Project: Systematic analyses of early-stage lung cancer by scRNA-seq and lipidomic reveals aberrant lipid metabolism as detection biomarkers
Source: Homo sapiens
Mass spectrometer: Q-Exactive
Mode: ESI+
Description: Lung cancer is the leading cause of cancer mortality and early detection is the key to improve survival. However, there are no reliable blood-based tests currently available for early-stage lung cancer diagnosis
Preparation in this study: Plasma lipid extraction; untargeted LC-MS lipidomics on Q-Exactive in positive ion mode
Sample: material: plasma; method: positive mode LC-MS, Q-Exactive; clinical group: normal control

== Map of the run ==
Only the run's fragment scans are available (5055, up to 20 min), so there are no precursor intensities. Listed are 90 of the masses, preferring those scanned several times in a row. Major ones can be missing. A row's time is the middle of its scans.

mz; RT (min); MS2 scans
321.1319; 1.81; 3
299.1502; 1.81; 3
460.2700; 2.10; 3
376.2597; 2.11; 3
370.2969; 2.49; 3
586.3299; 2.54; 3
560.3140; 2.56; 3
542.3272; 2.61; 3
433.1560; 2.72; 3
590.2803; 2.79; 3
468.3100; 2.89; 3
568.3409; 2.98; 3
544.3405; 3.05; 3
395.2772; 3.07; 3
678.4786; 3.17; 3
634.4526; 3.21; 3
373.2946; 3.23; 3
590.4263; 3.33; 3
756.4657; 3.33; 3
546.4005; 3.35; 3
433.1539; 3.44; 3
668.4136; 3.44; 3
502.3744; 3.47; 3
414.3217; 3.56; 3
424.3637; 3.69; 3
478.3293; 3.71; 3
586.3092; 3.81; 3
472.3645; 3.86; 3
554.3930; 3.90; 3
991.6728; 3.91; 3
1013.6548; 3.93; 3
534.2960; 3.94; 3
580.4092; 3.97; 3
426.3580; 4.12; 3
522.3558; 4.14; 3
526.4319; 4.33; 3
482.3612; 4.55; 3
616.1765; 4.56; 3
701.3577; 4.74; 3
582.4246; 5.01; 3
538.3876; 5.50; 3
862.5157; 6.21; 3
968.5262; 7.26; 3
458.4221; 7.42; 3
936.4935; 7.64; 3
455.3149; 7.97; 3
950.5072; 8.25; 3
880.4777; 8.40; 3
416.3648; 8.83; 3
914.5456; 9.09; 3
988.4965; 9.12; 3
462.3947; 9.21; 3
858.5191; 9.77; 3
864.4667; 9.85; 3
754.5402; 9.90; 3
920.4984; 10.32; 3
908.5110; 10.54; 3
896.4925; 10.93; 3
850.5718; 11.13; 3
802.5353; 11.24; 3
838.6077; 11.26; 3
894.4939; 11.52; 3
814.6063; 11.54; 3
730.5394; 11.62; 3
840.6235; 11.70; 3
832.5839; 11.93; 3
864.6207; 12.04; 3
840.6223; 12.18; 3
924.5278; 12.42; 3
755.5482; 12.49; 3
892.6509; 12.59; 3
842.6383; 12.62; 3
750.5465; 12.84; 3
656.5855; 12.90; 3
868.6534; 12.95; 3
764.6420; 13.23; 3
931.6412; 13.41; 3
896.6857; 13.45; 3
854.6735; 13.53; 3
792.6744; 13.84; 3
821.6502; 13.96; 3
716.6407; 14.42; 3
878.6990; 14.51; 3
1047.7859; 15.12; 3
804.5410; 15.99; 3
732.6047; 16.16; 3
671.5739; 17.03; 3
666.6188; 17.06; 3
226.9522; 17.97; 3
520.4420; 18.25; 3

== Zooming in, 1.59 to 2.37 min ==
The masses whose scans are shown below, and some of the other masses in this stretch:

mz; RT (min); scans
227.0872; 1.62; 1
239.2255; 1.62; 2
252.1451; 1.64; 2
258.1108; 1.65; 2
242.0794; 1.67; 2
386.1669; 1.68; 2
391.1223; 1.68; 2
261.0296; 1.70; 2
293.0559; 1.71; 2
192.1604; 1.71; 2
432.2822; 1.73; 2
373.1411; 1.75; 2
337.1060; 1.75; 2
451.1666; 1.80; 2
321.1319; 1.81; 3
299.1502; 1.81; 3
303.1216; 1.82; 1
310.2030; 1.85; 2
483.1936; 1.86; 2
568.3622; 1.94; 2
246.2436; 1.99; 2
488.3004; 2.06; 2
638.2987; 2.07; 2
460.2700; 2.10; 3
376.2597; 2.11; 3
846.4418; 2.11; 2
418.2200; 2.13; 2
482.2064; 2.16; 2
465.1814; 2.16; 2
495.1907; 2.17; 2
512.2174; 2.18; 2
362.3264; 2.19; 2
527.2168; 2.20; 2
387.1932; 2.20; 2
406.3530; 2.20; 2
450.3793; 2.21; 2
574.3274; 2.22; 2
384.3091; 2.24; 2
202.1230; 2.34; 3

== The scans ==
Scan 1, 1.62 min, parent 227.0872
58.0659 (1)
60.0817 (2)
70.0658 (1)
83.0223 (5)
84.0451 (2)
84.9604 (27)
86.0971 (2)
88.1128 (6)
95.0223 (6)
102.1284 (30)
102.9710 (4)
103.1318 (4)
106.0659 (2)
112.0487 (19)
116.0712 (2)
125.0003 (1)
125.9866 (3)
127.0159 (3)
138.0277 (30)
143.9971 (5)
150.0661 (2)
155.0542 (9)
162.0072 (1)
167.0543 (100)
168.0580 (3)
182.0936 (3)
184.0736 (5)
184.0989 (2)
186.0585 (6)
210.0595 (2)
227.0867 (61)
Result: Ion C5H12N6NaO3+, likely [M+Na]+ of C5H12N6O3; structure open.
Structure candidates for C5H12N6O3 [M+Na]+, most likely first: Dimethylene triurea, NC(=O)NCNC(=O)NCNC(N)=O 41%; something else 59%
Assigned peaks: 227.0867 C5H12N6NaO3+ (precursor); 167.0543 C4H8N4NaO2+ (loss of CH4N2O); 138.0277 C3H5N3NaO2+ (loss of C2H7N3O); 95.0223 C2H4N2NaO+

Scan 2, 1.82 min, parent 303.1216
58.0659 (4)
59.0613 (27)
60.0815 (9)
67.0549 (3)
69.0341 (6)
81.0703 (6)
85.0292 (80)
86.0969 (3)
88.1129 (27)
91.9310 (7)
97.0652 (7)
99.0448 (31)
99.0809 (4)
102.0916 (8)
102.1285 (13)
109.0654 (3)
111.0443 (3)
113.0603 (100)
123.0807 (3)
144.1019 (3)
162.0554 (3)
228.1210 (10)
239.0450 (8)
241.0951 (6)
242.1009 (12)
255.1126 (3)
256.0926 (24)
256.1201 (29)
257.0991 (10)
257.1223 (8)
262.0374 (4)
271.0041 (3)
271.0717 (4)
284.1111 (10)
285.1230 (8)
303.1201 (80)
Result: Ion formula C15H20NaO5+; adduct and structure open. This ion alone may not settle the call.
Assigned peaks: 303.1201 C15H20NaO5+ (precursor); 113.0603 C6H9O2+; 99.0448 C5H7O2+; 97.0652 C6H9O+; 85.0292 C4H5O2+; 81.0703 C6H9+; 69.0341 C4H5O+

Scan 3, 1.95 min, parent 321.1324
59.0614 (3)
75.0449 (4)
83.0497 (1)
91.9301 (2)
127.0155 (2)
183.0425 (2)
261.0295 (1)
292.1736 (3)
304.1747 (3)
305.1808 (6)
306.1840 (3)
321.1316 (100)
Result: Fragments with one fitting formula: 75.0449 C3H7O2+, 59.0614 C2H7N2+.

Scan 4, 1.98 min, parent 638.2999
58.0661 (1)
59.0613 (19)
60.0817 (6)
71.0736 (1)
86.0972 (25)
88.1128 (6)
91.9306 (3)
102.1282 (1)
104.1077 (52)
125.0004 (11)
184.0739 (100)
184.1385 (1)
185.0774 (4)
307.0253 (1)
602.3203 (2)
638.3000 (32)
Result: Fragments with one fitting formula: 104.1077 C5H14NO+, 88.1128 C5H14N+, 86.0972 C5H12N+, 60.0817 C3H10N+, 59.0613 C2H7N2+. Often a marker: 104.1077 (choline); isomers are possible.

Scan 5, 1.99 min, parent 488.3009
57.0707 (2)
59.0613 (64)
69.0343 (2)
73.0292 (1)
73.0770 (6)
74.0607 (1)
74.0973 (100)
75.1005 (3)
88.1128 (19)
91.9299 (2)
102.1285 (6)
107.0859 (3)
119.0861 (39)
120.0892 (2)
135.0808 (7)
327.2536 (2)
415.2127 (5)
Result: [M+Na]+ of C26H43NO6; best candidate, uncertain: glycocholic acid, CC(CCC(=O)NCC(=O)O)C1CCC2C3C(O)CC4CC(O)CCC4(C)C3CC(O)C12C. This ion alone may not settle the call.
Assigned peaks: 415.2127 C22H32NaO6+ (loss of C4H11N); 135.0808 C9H11O+; 119.0861 C9H11+; 102.1285 C6H16N+; 88.1128 C5H14N+; 74.0973 C4H12N+

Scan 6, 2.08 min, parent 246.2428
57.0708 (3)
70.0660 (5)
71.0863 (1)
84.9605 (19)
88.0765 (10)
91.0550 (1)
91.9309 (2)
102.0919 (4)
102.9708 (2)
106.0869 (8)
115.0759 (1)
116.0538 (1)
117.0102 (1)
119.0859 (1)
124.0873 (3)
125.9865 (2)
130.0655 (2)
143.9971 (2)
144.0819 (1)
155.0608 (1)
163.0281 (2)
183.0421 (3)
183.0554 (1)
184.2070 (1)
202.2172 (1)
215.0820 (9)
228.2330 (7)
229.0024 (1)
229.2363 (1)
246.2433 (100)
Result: Ion formula C14H32NO2+; adduct and structure open.

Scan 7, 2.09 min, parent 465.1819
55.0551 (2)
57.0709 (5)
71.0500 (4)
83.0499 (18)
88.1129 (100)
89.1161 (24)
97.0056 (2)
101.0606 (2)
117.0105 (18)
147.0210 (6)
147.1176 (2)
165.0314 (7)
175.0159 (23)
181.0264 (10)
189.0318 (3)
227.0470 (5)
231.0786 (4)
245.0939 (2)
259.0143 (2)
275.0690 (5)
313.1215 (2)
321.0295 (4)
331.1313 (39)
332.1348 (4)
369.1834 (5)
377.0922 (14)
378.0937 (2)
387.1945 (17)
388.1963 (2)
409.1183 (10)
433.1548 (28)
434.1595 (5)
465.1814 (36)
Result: Tentative composition C20H35O8P2+. This ion alone may not settle the call.

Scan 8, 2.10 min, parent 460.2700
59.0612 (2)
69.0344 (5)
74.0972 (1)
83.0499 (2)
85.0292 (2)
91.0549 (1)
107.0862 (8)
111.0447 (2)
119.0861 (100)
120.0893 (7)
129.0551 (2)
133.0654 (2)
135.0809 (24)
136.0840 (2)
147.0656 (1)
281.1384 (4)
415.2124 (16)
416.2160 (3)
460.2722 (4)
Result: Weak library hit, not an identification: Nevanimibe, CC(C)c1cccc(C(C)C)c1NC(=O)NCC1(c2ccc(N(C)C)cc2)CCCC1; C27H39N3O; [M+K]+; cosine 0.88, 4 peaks. Precursor loses C2H7N to 415.2124. Fragments with one fitting formula: 107.0862 C8H11+.

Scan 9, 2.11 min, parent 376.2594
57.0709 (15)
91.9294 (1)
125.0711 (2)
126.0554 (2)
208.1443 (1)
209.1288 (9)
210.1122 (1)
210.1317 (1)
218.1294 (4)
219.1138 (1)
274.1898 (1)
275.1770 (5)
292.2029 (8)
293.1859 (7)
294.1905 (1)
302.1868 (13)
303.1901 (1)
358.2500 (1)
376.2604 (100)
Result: [M+H]+ of C21H33N3O3, probably CC(C)(C)C(=O)Nc1cc(NC(=O)C(C)(C)C)cc(NC(=O)C(C)(C)C)c1. Class: Benzene and substituted derivatives.
Structure candidates for C21H33N3O3 [M+H]+, most likely first: CC(C)(C)C(=O)Nc1cc(NC(=O)C(C)(C)C)cc(NC(=O)C(C)(C)C)c1 75%; something else 25%
Assigned peaks: 376.2604 C21H34N3O3+ (precursor); 358.2500 C21H32N3O2+ (loss of H2O); 302.1868 C17H24N3O2+ (loss of C4H10O); 293.1859 C16H25N2O3+ (loss of C5H9N); 292.2029 C16H26N3O2+ (piece *Nc1cc(NC(=O)C(C)(C)C)cc(NC(=O)C(C)(C)C)c1); 275.1770 C16H23N2O2+ (piece *c1cc(NC(=O)C(C)(C)C)cc(NC(=O)C(C)(C)C)c1); 218.1294 C12H16N3O+; 210.1122 C11H16NO3+; 209.1288 C11H17N2O2+; 208.1443 C11H18N3O+; 126.0554 C6H8NO2+; 125.0711 C6H9N2O+; 57.0709 C4H9+ (piece *C(C)(C)C)

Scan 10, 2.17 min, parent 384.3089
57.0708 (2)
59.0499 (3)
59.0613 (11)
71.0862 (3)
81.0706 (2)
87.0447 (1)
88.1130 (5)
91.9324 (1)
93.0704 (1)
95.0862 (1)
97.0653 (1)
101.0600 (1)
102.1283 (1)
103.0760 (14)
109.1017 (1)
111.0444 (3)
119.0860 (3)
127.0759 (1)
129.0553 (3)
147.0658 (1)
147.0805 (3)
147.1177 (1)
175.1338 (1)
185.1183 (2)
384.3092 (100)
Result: Tentative composition C20H43NNaO4+. This ion alone may not settle the call.
Assigned peaks: 384.3092 C20H43NNaO4+ (precursor); 185.1183 C10H17O3+; 175.1338 C9H19O3+; 147.1177 C11H15+; 147.0658 C6H11O4+; 129.0553 C6H9O3+; 127.0759 C7H11O2+; 119.0860 C9H11+; 111.0444 C6H7O2+; 109.1017 C8H13+; 103.0760 C5H11O2+; 102.1283 C6H16N+; 101.0600 C5H9O2+; 97.0653 C6H9O+; 95.0862 C7H11+; 93.0704 C7H9+; 88.1130 C5H14N+; 87.0447 C4H7O2+; 81.0706 C6H9+; 71.0862 C5H11+; 59.0499 C3H7O+; 57.0708 C4H9+

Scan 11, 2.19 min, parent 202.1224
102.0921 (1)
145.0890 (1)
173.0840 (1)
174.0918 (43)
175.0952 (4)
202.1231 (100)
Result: [M+H]+ of C13H15NO; best candidate, uncertain: 6-ethoxy-2,4-dimethylquinoline, CCOc1ccc2nc(C)cc(C)c2c1.
Structure candidates for C13H15NO [M+H]+, most likely first: 6-ethoxy-2,4-dimethylquinoline, CCOc1ccc2nc(C)cc(C)c2c1 67%; something else 33%
Assigned peaks: 202.1231 C13H16NO+ (precursor); 174.0918 C11H12NO+ (loss of C2H4)

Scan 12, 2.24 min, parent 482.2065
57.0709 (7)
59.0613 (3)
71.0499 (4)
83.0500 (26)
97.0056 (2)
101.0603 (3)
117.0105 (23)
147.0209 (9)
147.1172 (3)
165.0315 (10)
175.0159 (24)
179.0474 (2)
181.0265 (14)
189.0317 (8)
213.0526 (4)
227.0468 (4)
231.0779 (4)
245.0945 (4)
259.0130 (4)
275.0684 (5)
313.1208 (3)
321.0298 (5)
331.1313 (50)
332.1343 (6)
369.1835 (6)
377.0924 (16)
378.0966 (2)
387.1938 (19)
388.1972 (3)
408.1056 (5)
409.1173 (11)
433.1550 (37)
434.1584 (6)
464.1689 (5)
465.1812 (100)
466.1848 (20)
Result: Tentative composition C20H38NO8P2+.
Assigned peaks: 465.1812 C20H35O8P2+ (loss of NH3); 433.1550 C19H31O7P2+; 409.1173 C16H27O8P2+ (loss of C4H11N); 369.1835 C19H30O5P+; 245.0945 C11H18O4P+; 189.0317 C7H10O4P+; 181.0265 C5H10O5P+; 175.0159 C6H8O4P+; 165.0315 C5H10O4P+; 147.0209 C5H8O3P+; 83.0500 C5H7O+; 57.0709 C4H9+

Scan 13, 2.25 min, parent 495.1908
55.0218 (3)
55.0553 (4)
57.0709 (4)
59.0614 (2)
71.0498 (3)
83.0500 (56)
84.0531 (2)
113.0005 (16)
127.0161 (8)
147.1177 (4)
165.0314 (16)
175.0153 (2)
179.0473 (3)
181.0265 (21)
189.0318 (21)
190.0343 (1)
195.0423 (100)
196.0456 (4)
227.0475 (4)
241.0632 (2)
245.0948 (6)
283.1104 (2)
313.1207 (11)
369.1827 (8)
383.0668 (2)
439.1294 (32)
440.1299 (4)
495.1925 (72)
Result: Formula candidates: C21H37O9P2+, score 0.19. Precursor loses C4H8 to 439.1294.

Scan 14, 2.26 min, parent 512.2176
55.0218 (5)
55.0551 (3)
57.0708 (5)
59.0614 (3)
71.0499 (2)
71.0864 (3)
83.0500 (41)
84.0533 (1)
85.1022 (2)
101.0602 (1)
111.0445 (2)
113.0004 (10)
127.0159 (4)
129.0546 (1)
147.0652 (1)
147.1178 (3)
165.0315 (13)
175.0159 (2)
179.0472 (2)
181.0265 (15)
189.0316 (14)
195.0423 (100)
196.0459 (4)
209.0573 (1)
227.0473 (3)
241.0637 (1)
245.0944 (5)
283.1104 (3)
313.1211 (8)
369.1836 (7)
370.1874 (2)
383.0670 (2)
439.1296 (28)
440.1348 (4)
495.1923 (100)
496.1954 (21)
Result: Precursor loses NH3 to 495.1923.

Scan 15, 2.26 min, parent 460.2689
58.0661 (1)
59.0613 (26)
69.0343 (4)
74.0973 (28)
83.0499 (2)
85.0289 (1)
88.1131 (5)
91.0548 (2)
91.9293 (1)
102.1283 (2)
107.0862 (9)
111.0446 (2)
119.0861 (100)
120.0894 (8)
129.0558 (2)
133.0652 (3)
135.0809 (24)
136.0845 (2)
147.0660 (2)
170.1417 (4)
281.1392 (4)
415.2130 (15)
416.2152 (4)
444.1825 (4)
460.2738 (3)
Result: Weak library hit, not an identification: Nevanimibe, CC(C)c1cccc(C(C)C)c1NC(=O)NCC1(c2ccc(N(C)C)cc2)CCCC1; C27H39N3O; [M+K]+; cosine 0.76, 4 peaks. Precursor loses C2H7N to 415.2130. Fragments with one fitting formula: 119.0861 C9H11+, 107.0862 C8H11+, 88.1131 C5H14N+, 74.0973 C4H12N+, 59.0613 C2H7N2+.

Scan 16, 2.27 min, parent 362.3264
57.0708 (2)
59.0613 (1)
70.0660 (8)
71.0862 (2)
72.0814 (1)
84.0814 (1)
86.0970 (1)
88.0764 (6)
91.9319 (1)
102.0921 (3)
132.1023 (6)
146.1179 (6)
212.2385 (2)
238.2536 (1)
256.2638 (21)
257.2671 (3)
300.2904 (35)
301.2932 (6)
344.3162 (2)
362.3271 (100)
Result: [M+H]+ of C20H43NO4; a weak lead is CCCCCCCCCCCCN(CCOCCO)CCOCCO or something close to it. Class: Organonitrogen compounds.
Assigned peaks: 362.3271 C20H44NO4+ (precursor); 344.3162 C20H42NO3+ (loss of H2O); 300.2904 C18H38NO2+ (loss of C2H6O2); 256.2638 C16H34NO+; 212.2385 C14H30N+; 146.1179 C7H16NO2+; 132.1023 C6H14NO2+; 102.0921 C5H12NO+; 88.0764 C4H10NO+; 71.0862 C5H11+; 70.0660 C4H8N+; 57.0708 C4H9+

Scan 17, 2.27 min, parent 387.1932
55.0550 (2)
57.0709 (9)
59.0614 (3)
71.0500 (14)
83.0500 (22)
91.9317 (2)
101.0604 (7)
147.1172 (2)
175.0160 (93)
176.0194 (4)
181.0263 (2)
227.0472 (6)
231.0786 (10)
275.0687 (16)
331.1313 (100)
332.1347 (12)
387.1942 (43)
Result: Tentative composition C21H27N2O5+.
Assigned peaks: 387.1942 C21H27N2O5+ (precursor); 331.1313 C17H19N2O5+ (loss of C4H8); 275.0687 C13H11N2O5+; 231.0786 C12H11N2O3+; 227.0472 C12H7N2O3+; 101.0604 C5H9O2+; 83.0500 C5H7O+; 71.0500 C4H7O+; 57.0709 C4H9+

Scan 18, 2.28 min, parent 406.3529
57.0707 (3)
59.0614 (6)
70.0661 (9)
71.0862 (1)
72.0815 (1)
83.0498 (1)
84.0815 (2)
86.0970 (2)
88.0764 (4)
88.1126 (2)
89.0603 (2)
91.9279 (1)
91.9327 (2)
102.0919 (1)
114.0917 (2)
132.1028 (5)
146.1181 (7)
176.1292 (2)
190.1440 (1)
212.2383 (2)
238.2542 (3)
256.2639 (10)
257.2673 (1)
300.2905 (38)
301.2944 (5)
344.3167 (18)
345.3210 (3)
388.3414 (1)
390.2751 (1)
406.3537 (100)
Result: [M+H]+ of C22H47NO5; a weak lead is CCCCCCCCCCCCN(CCOCCO)CCOCCOCCO or something close to it.
Assigned peaks: 406.3537 C22H48NO5+ (precursor); 344.3167 C20H42NO3+ (loss of C2H6O2); 300.2905 C18H38NO2+; 256.2639 C16H34NO+; 212.2383 C14H30N+; 176.1292 C8H18NO3+; 146.1181 C7H16NO2+; 132.1028 C6H14NO2+; 114.0917 C6H12NO+; 88.1126 C5H14N+; 88.0764 C4H10NO+; 86.0970 C5H12N+; 84.0815 C5H10N+; 70.0661 C4H8N+; 57.0707 C4H9+

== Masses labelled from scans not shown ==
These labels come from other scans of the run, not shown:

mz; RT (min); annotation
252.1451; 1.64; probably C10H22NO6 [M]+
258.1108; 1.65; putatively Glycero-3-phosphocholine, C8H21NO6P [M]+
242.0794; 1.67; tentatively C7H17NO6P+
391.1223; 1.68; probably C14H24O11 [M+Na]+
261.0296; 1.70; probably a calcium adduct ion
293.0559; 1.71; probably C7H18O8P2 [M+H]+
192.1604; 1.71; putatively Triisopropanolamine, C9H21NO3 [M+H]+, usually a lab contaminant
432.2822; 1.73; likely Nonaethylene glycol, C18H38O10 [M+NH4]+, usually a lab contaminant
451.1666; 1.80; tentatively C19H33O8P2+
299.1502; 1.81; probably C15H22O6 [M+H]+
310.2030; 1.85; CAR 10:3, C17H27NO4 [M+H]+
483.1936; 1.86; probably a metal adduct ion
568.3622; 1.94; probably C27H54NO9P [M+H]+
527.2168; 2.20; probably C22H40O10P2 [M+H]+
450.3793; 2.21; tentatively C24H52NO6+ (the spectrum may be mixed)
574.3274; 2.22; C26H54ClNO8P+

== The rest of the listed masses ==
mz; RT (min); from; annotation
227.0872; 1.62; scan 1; probably C5H12N6O3 [M+Na]+
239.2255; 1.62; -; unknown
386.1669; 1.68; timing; probably [M+NH4]+ of the molecule that gives 391.1223 (C14H24O11)
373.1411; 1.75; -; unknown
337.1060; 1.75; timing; probably [M+K]+ of the molecule that gives 299.1502 (C15H22O6)
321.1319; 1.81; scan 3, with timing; probably [M+Na]+ of the molecule that gives 299.1502 (C15H22O6)
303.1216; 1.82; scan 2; probably C15H20NaO5+
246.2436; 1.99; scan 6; probably C14H32NO2+
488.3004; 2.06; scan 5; tentatively glycocholic acid, C26H43NO6 [M+Na]+
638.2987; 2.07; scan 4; unknown
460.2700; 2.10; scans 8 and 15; unknown
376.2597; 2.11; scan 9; likely CC(C)(C)C(=O)Nc1cc(NC(=O)C(C)(C)C)cc(NC(=O)C(C)(C)C)c1, C21H33N3O3 [M+H]+, usually a lab contaminant
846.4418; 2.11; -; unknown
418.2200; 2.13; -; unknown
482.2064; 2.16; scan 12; tentatively C20H38NO8P2+
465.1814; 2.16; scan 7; tentatively C20H35O8P2+
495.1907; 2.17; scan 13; unknown
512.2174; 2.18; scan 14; unknown
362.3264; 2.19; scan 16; tentatively CCCCCCCCCCCCN(CCOCCO)CCOCCO or an isomer, C20H43NO4 [M+H]+, usually a lab contaminant
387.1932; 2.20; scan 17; tentatively C21H27N2O5+
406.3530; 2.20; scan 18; tentatively CCCCCCCCCCCCN(CCOCCO)CCOCCOCCO or an isomer, C22H47NO5 [M+H]+, usually a lab contaminant
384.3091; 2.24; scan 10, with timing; probably [M+Na]+ of the molecule that gives 362.3264 (tentatively CCCCCCCCCCCCN(CCOCCO)CCOCCO or an isomer), usually a lab contaminant
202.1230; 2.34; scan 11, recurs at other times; tentatively 6-ethoxy-2,4-dimethylquinoline, C13H15NO [M+H]+ (perhaps background, or a peak's tail)

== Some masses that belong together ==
- At 1.68 min, 2 masses probably come from one molecule, C14H24O11: 391.1223 [M+Na]+ and 386.1669 [M+NH4]+.
- At 1.81 min, 3 masses probably come from one molecule, C15H22O6: 299.1502 [M+H]+, 321.1319 [M+Na]+ and 337.1060 [M+K]+.
- At 2.19 min, 2 masses probably come from one molecule, tentatively CCCCCCCCCCCCN(CCOCCO)CCOCCO or an isomer (C20H43NO4), usually a lab contaminant: 362.3264 [M+H]+ and 384.3091 [M+Na]+.